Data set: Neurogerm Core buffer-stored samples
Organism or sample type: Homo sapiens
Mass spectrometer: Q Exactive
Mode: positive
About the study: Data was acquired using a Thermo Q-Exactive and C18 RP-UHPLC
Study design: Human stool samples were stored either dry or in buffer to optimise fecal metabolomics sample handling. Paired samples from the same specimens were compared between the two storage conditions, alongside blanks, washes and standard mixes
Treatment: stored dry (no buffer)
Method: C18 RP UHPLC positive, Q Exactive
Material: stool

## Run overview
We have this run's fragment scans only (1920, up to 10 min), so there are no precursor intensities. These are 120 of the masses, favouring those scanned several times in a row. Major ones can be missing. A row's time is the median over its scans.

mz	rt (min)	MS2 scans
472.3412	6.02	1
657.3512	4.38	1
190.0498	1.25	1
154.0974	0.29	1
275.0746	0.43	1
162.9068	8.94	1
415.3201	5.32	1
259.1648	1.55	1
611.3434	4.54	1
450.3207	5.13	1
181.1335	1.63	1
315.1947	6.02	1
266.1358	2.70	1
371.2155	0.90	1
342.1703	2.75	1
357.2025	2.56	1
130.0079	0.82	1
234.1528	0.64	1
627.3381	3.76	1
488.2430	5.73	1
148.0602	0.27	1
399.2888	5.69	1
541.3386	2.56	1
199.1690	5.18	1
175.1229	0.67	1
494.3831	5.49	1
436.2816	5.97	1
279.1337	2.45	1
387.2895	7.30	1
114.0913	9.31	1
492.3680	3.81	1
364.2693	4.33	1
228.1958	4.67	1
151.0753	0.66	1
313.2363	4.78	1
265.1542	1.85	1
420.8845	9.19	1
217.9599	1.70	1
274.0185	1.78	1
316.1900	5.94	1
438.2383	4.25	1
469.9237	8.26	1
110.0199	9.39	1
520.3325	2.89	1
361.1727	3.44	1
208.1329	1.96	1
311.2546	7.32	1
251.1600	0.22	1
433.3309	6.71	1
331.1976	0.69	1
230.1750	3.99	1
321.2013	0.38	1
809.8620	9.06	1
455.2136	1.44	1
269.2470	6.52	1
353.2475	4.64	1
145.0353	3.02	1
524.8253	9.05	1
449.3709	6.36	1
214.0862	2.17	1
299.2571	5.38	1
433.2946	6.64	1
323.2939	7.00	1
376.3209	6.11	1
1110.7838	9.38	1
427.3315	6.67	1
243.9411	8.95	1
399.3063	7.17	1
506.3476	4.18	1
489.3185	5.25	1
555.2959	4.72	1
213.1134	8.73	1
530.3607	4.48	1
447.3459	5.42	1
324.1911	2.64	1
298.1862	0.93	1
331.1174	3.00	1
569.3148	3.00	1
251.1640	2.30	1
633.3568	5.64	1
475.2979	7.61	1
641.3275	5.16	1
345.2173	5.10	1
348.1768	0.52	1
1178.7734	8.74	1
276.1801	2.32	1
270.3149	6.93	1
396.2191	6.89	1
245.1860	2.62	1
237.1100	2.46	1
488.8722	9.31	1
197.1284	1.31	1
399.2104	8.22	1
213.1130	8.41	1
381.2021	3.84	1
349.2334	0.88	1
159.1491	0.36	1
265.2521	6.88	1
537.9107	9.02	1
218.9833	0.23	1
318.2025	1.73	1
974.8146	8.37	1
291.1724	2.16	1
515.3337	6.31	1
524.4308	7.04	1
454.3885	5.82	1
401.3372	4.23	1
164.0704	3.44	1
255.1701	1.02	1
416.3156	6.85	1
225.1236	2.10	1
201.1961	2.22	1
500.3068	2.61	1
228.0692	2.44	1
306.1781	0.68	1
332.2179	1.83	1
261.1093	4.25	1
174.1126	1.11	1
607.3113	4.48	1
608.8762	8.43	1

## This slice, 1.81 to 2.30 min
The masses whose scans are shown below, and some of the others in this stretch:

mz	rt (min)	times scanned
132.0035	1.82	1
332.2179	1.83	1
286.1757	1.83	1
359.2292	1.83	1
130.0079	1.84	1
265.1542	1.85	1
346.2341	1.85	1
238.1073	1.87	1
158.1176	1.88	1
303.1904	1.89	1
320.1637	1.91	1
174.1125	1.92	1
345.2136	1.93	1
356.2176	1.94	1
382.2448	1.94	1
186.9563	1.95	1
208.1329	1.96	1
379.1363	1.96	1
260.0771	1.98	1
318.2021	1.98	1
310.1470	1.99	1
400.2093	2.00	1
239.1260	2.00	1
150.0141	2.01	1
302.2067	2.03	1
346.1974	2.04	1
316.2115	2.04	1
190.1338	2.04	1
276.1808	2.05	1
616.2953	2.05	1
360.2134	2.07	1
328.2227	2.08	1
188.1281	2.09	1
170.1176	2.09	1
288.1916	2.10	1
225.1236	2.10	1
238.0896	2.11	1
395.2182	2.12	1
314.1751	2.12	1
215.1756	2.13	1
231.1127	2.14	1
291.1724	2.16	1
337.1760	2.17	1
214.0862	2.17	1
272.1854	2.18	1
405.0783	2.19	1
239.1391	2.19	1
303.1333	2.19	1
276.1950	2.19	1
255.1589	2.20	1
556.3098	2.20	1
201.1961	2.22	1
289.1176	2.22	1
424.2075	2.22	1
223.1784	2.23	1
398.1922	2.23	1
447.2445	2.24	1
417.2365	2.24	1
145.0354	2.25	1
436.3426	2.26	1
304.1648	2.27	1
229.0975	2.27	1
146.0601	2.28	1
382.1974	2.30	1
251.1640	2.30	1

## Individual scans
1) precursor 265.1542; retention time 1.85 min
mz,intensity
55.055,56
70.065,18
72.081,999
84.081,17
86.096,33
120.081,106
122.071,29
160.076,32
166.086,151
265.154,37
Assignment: [M+H]+ of Valylphenylalanine (C14H20N2O3); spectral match. CC(C)C(N)C(=O)NC(Cc1ccccc1)C(=O)O. Class: Carboxylic acids and derivatives.

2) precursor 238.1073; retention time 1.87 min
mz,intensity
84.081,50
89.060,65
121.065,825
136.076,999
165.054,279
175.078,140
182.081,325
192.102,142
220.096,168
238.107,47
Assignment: Level 3: C12H15NO4 | [M+H]+ | CCC(=O)NC(Cc1ccc(O)cc1)C(=O)O or isomer

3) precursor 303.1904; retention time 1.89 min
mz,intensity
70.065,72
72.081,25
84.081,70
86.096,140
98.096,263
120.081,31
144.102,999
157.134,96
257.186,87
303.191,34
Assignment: Ion C14H27N2O5+, likely [M+H]+ of C14H26N2O5; structure open. Estimated probability 0.92. Likely class: Carboxylic acids and derivatives.

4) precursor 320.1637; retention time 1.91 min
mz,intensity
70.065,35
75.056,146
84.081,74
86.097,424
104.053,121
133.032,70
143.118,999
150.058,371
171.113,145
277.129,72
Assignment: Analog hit: a known compound | CSCCC(NC(=O)C(N)C(C)C)C(=O)O | [M+H]+ | delta +71.0371 | +C3H5NO. That gives C13H25N3O4S ([M+H]+). Treat the relationship as a lead only.

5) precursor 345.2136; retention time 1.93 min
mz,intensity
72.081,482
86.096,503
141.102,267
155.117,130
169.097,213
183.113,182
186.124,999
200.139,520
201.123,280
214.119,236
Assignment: Ion C15H29N4O5+, likely [M+H]+ of C15H28N4O5; structure open. Estimated probability 1.00.

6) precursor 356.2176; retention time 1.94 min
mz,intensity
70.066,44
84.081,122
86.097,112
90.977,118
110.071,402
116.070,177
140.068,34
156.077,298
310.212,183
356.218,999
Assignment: Ion C17H30N3O5+; neutral C17H29N3O5, RDBE 5; structure open.

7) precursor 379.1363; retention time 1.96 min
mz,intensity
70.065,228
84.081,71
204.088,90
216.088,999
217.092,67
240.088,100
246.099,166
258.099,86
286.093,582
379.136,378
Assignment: Ion C15H19N6O6+, likely [M+H]+ of C15H18N6O6; structure open. Estimated probability 0.91.
Structure candidates for C15H18N6O6 [M+H]+, most likely first:
- COC(=O)NC(C(=O)O)C(O)Cc1c(C)nc2n(C)c3nc[nH]c3c(=O)n12 (in silico): 0.22
- other: 0.78

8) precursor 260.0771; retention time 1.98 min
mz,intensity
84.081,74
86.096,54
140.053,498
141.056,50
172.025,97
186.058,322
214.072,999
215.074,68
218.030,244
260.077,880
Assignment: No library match. Tentative formulas, best first: C11H18NO2S2+, score 0.82. The first would be C11H17NO2S2 as [M+H]+. Mass differences fit C3H6 to 218.030, CH2O2 to 214.072. Low-mass fragments fit 86.096 C5H12N+, 84.081 C5H10N+.

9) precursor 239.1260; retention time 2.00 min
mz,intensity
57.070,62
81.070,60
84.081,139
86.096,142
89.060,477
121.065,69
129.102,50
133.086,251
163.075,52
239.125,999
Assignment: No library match. Formula: undetermined. Low-mass fragments fit 133.086 C6H13O3+, 89.060 C4H9O2+, 86.096 C5H12N+, 84.081 C5H10N+, 57.070 C4H9+.

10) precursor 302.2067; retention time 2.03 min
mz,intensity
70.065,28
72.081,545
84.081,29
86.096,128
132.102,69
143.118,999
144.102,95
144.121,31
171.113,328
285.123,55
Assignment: Assigned ions: 143.118 C7H15N2O+, 132.102 C6H14NO2+, 86.096 C5H12N+, 72.081 C4H10N+. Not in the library, but it fragments like H-Leu-Ile-OH (CCC(C)C(NC(=O)C(N)CC(C)C)C(=O)O) offset by +57.0215 = +C2H3NO. Formula C14H27N3O4, [M+H]+. The scaffold is a hypothesis.

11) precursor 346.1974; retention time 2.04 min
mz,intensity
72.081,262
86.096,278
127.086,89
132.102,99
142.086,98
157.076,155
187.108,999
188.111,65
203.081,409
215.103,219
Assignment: Peaks explained: 187.108 C8H15N2O3+, 86.096 C5H12N+. [M+H]+ of C15H27N3O6; a weak lead is Asp-Val-Leu, CC(C)CC(NC(=O)C(NC(=O)C(N)CC(=O)O)C(C)C)C(=O)O or something close to it. Estimated probability 0.51. Likely class: Polypeptides.
Structure candidates for C15H27N3O6 [M+H]+, most likely first:
- Asp-Val-Leu, CC(C)CC(NC(=O)C(NC(=O)C(N)CC(=O)O)C(C)C)C(=O)O: 0.29
- Asp-Val-Ile, CCC(C)C(NC(=O)C(NC(=O)C(N)CC(=O)O)C(C)C)C(=O)O: 0.12
- other: 0.59

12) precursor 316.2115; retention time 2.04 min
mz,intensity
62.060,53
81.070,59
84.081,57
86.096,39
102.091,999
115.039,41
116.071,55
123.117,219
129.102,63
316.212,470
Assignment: Peaks explained: 123.117 C9H15+, 116.071 C5H10NO2+, 102.091 C5H12NO+, 84.081 C5H10N+, 81.070 C6H9+, 62.060 C2H8NO+. Ion C16H30NO5+, likely [M+H]+ of C16H29NO5; structure open. Estimated probability 0.97. Likely class: Fatty Acyls.
Structure candidates for C16H29NO5 [M+H]+, most likely first:
- COC(=O)CCC(=O)OCCN1C(C)(C)CC(O)CC1(C)C: 0.10
- CC1(C)CC(OC(=O)CCCC(=O)O)CC(C)(C)N1CCO (in silico): 0.04
- COC(=O)CCC(=O)OC1CC(C)(C)N(CCO)C(C)(C)C1 (in silico): 0.04
- other: 0.82

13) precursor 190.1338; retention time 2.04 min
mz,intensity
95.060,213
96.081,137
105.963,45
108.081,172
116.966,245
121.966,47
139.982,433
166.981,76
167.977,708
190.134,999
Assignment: Tentative composition C11H16N3+. This spectrum alone may not be enough to confirm it.

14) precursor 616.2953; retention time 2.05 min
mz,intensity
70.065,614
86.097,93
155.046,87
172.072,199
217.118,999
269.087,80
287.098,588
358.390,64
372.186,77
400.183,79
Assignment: Ion C25H42N7O11+, likely [M+H]+ of C25H41N7O11; structure open. This scan alone may not settle the call. Estimated probability 0.84.

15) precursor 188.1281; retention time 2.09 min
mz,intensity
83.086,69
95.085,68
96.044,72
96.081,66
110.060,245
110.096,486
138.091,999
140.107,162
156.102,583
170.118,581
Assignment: Fragments: 156.102 C8H14NO2+, 138.091 C8H12NO+. Ion C9H18NO3+, likely [M+H]+ of C9H17NO3; structure open. Estimated probability 0.99.

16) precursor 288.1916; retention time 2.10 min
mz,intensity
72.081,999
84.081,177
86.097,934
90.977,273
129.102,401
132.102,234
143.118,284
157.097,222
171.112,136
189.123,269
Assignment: Fragments: 129.102 C6H13N2O+, 86.097 C5H12N+, 72.081 C4H10N+. Ion C13H26N3O4+, likely [M+H]+ of C13H25N3O4; structure open. Estimated probability 0.98. Likely class: Polypeptides.
Structure candidates for C13H25N3O4 [M+H]+, most likely first:
- Val-Gly-Ile, CCC(C)C(NC(=O)CNC(=O)C(N)C(C)C)C(=O)O: 0.36
- Val-Gly-Leu, CC(C)CC(NC(=O)CNC(=O)C(N)C(C)C)C(=O)O: 0.09
- other: 0.55

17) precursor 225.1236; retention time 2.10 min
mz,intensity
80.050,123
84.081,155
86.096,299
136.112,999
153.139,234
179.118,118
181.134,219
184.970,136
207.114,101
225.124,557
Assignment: Ion formula C11H17N2O3+; adduct and structure open. Estimated probability 0.98.

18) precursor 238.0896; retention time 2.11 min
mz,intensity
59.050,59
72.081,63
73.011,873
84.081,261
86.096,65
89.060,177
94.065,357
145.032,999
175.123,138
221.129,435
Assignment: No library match. Formula: undetermined. Low-mass fragments fit 94.065 C6H8N+, 86.096 C5H12N+, 84.081 C5H10N+, 72.081 C4H10N+, 59.050 C3H7O+.

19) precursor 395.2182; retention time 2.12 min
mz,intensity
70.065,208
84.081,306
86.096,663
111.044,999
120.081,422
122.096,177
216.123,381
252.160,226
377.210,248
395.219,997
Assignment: Peaks explained: 120.081 C8H10N+, 111.044 C6H7O2+, 86.096 C5H12N+. Ion C20H31N2O6+, likely [M+H]+ of C20H30N2O6; structure open. Estimated probability 0.95.

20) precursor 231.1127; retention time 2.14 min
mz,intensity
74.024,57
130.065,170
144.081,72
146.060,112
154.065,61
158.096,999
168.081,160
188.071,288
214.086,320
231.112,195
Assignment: Assigned product ions: 214.086 C13H12NO2+, 188.071 C11H10NO2+, 158.096 C11H12N+, 130.065 C9H8N+. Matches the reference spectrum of Tetrahydroharman-3-carboxylic acid. Formula C13H14N2O2, ion [M+H]+, structure CC1NC(C(=O)O)Cc2c1[nH]c1ccccc21. Belongs to Alkaloids and derivatives > Harmala alkaloids.

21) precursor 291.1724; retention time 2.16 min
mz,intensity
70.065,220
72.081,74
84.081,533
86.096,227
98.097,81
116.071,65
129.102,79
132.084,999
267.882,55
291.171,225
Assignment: Ion C13H27N2O3S+, likely [M+H]+ of C13H26N2O3S; structure open. Estimated probability 0.94. Likely class: Carboxylic acids and derivatives.

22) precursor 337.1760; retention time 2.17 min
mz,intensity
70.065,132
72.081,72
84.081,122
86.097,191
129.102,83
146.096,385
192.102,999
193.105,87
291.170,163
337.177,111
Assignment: Tentative composition C17H25N2O5+. Estimated probability 0.55.

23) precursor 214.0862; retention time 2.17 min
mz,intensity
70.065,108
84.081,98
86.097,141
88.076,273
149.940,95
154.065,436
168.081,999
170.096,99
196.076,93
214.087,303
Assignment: Comes out with scan 20, and together they fit one molecule, C13H14N2O2, as [M+H]+ there and [M+H-NH3]+ here. That would make the ion C13H12NO2+.

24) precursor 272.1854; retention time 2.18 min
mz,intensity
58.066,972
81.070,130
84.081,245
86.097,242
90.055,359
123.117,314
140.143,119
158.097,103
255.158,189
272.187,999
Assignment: Fragments: 123.117 C9H15+, 90.055 C3H8NO2+, 86.097 C5H12N+, 84.081 C5H10N+, 81.070 C6H9+, 58.066 C3H8N+. Ion formula C14H26NO4+; adduct and structure open. Estimated probability 0.92.

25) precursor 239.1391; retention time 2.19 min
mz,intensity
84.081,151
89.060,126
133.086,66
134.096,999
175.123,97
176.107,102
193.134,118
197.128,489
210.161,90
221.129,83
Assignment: Fragments: 197.128 C10H17N2O2+, 193.134 C11H17N2O+, 176.107 C11H14NO+, 175.123 C11H15N2+, 134.096 C9H12N+, 84.081 C5H10N+. Ion C12H19N2O3+, likely [M+H]+ of C12H18N2O3; structure open. Estimated probability 0.98. Likely class: Carboxylic acids and derivatives.
Structure candidates for C12H18N2O3 [M+H]+, most likely first:
- CC(=O)NC(CCCCn1cccc1)C(=O)O (in silico): 0.13
- CC(=O)c1cccn1CCCCC(N)C(=O)O (in silico): 0.06
- other: 0.81

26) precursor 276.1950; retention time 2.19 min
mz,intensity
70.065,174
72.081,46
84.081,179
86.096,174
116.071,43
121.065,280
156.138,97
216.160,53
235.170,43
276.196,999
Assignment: Tentative composition C17H26NO2+. Estimated probability 0.88.

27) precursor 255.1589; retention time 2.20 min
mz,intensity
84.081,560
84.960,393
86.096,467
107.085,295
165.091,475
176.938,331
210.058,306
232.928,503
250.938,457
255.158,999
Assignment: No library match. Formula: undetermined. Low-mass fragments fit 107.085 C8H11+, 86.096 C5H12N+, 84.081 C5H10N+.

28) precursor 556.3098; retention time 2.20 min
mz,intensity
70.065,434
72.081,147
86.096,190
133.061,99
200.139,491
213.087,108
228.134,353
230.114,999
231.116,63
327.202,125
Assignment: Ion C24H42N7O8+, likely [M+H]+ of C24H41N7O8; structure open. Estimated probability 0.96.
Structure candidates for C24H41N7O8 [M+H]+, most likely first:
- CCC(C)C(NC(=O)C(N)CC(N)=O)C(=O)NC(C(=O)N1CCCC1C(=O)NC(CC(N)=O)C(=O)O)C(C)C (in silico): 0.12
- CC(C)CC(NC(=O)C(N)CC(N)=O)C(=O)NC(C(=O)N1CCCC1C(=O)NC(CC(N)=O)C(=O)O)C(C)C (in silico): 0.03
- other: 0.85

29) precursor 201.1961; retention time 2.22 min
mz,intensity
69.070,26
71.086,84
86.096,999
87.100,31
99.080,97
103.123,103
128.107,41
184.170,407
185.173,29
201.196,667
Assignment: Level 2: C11H24N2O | [M+H]+ | CCCCCC(=O)NCCCCCN

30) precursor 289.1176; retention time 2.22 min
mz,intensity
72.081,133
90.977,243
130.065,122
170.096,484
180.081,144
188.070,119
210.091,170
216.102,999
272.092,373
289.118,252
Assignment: Ion formula C15H17N2O4+; adduct and structure open. Estimated probability 1.00. Likely class: Harmala alkaloids.

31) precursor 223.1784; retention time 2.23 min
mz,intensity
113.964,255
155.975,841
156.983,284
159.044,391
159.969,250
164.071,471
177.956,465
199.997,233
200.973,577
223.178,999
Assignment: Comes out with scan 29, and together they fit one molecule, C11H24N2O, as [M+H]+ there and [M+Na]+ here. The ion is then C11H24N2NaO+.

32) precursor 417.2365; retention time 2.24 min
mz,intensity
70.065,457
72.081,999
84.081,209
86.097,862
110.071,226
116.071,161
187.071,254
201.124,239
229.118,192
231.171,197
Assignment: Ion C18H33N4O7+, likely [M+H]+ of C18H32N4O7; structure open. Estimated probability 0.98.

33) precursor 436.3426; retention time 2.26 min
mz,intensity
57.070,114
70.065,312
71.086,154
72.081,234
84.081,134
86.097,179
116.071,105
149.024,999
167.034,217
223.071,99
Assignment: Peaks explained: 167.034 C8H7O4+, 149.024 C8H5O3+, 71.086 C5H11+. Ion formula C26H46NO4+; adduct and structure open. Estimated probability 0.99. Likely class: Benzene and substituted derivatives.

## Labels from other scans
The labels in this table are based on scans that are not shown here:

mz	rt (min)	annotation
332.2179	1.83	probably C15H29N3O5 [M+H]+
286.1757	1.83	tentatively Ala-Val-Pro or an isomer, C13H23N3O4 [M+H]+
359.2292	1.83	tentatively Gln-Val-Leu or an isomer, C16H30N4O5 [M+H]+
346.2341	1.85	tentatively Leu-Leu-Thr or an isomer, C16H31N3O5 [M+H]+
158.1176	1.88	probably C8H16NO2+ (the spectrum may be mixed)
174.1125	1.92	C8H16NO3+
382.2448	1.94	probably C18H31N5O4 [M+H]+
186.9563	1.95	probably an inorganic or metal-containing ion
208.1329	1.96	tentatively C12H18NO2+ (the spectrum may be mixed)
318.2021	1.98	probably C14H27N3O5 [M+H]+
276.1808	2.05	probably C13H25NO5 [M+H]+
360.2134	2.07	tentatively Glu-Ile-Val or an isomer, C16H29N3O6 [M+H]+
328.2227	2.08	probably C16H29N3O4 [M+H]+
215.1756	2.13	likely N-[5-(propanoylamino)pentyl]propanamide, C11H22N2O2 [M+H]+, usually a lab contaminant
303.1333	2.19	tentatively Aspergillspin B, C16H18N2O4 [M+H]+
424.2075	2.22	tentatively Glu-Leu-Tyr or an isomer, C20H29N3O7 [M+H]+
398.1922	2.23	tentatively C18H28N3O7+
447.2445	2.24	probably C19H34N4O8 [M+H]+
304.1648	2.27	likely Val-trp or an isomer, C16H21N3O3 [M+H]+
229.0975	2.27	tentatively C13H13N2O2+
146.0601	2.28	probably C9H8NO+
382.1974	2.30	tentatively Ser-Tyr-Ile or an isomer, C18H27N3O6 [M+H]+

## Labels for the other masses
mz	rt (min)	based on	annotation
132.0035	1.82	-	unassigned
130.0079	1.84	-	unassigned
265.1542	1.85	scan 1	putatively Valylphenylalanine, C14H20N2O3 [M+H]+
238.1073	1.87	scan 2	tentatively CCC(=O)NC(Cc1ccc(O)cc1)C(=O)O or an isomer, C12H15NO4 [M+H]+
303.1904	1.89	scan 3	probably C14H26N2O5 [M+H]+
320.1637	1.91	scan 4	probably C13H25N3O4S [M+H]+
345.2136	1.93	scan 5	probably C15H28N4O5 [M+H]+
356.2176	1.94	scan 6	C17H30N3O5+
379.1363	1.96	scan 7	probably C15H18N6O6 [M+H]+
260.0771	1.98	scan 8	unassigned
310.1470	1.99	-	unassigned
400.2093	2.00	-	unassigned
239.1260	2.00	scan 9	unassigned
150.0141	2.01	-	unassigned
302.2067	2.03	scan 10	probably C14H27N3O4 [M+H]+
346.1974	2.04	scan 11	tentatively Asp-Val-Leu or an isomer, C15H27N3O6 [M+H]+
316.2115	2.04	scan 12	probably C16H29NO5 [M+H]+
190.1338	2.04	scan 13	tentatively C11H16N3+
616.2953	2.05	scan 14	probably C25H41N7O11 [M+H]+
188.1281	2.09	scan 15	probably C9H17NO3 [M+H]+
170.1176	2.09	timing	probably [M+H-H2O]+ of the molecule that gives 188.1281 (C9H17NO3)
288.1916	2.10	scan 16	probably C13H25N3O4 [M+H]+
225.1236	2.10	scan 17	C11H17N2O3+
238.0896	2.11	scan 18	unassigned
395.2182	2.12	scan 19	probably C20H30N2O6 [M+H]+
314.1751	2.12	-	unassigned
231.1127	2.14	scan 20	putatively Tetrahydroharman-3-carboxylic acid, C13H14N2O2 [M+H]+
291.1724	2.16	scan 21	probably C13H26N2O3S [M+H]+
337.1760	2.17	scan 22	tentatively C17H25N2O5+
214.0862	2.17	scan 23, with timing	probably [M+H-NH3]+ of the molecule that gives 231.1127 (putatively Tetrahydroharman-3-carboxylic acid)
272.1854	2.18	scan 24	C14H26NO4+
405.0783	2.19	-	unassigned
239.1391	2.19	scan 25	probably C12H18N2O3 [M+H]+
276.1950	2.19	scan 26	tentatively C17H26NO2+
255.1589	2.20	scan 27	unassigned
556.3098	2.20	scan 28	probably C24H41N7O8 [M+H]+
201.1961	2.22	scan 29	putatively CCCCCC(=O)NCCCCCN, C11H24N2O [M+H]+
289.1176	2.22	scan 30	C15H17N2O4+
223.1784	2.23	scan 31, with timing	probably [M+Na]+ of the molecule that gives 201.1961 (putatively CCCCCC(=O)NCCCCCN)
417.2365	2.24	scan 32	probably C18H32N4O7 [M+H]+
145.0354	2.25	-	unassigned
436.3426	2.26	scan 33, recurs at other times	C26H46NO4+ (perhaps background, or a peak's tail)
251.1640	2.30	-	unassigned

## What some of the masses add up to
- At 2.09 min, 2 masses probably come from one molecule, C9H17NO3: 188.1281 [M+H]+ and 170.1176 [M+H-H2O]+.
- At 2.14 min, 2 masses probably come from one molecule, putatively Tetrahydroharman-3-carboxylic acid (C13H14N2O2): 231.1127 [M+H]+ and 214.0862 [M+H-NH3]+.
- At 2.22 min, 2 masses probably come from one molecule, putatively CCCCCC(=O)NCCCCCN (C11H24N2O): 201.1961 [M+H]+ and 223.1784 [M+Na]+.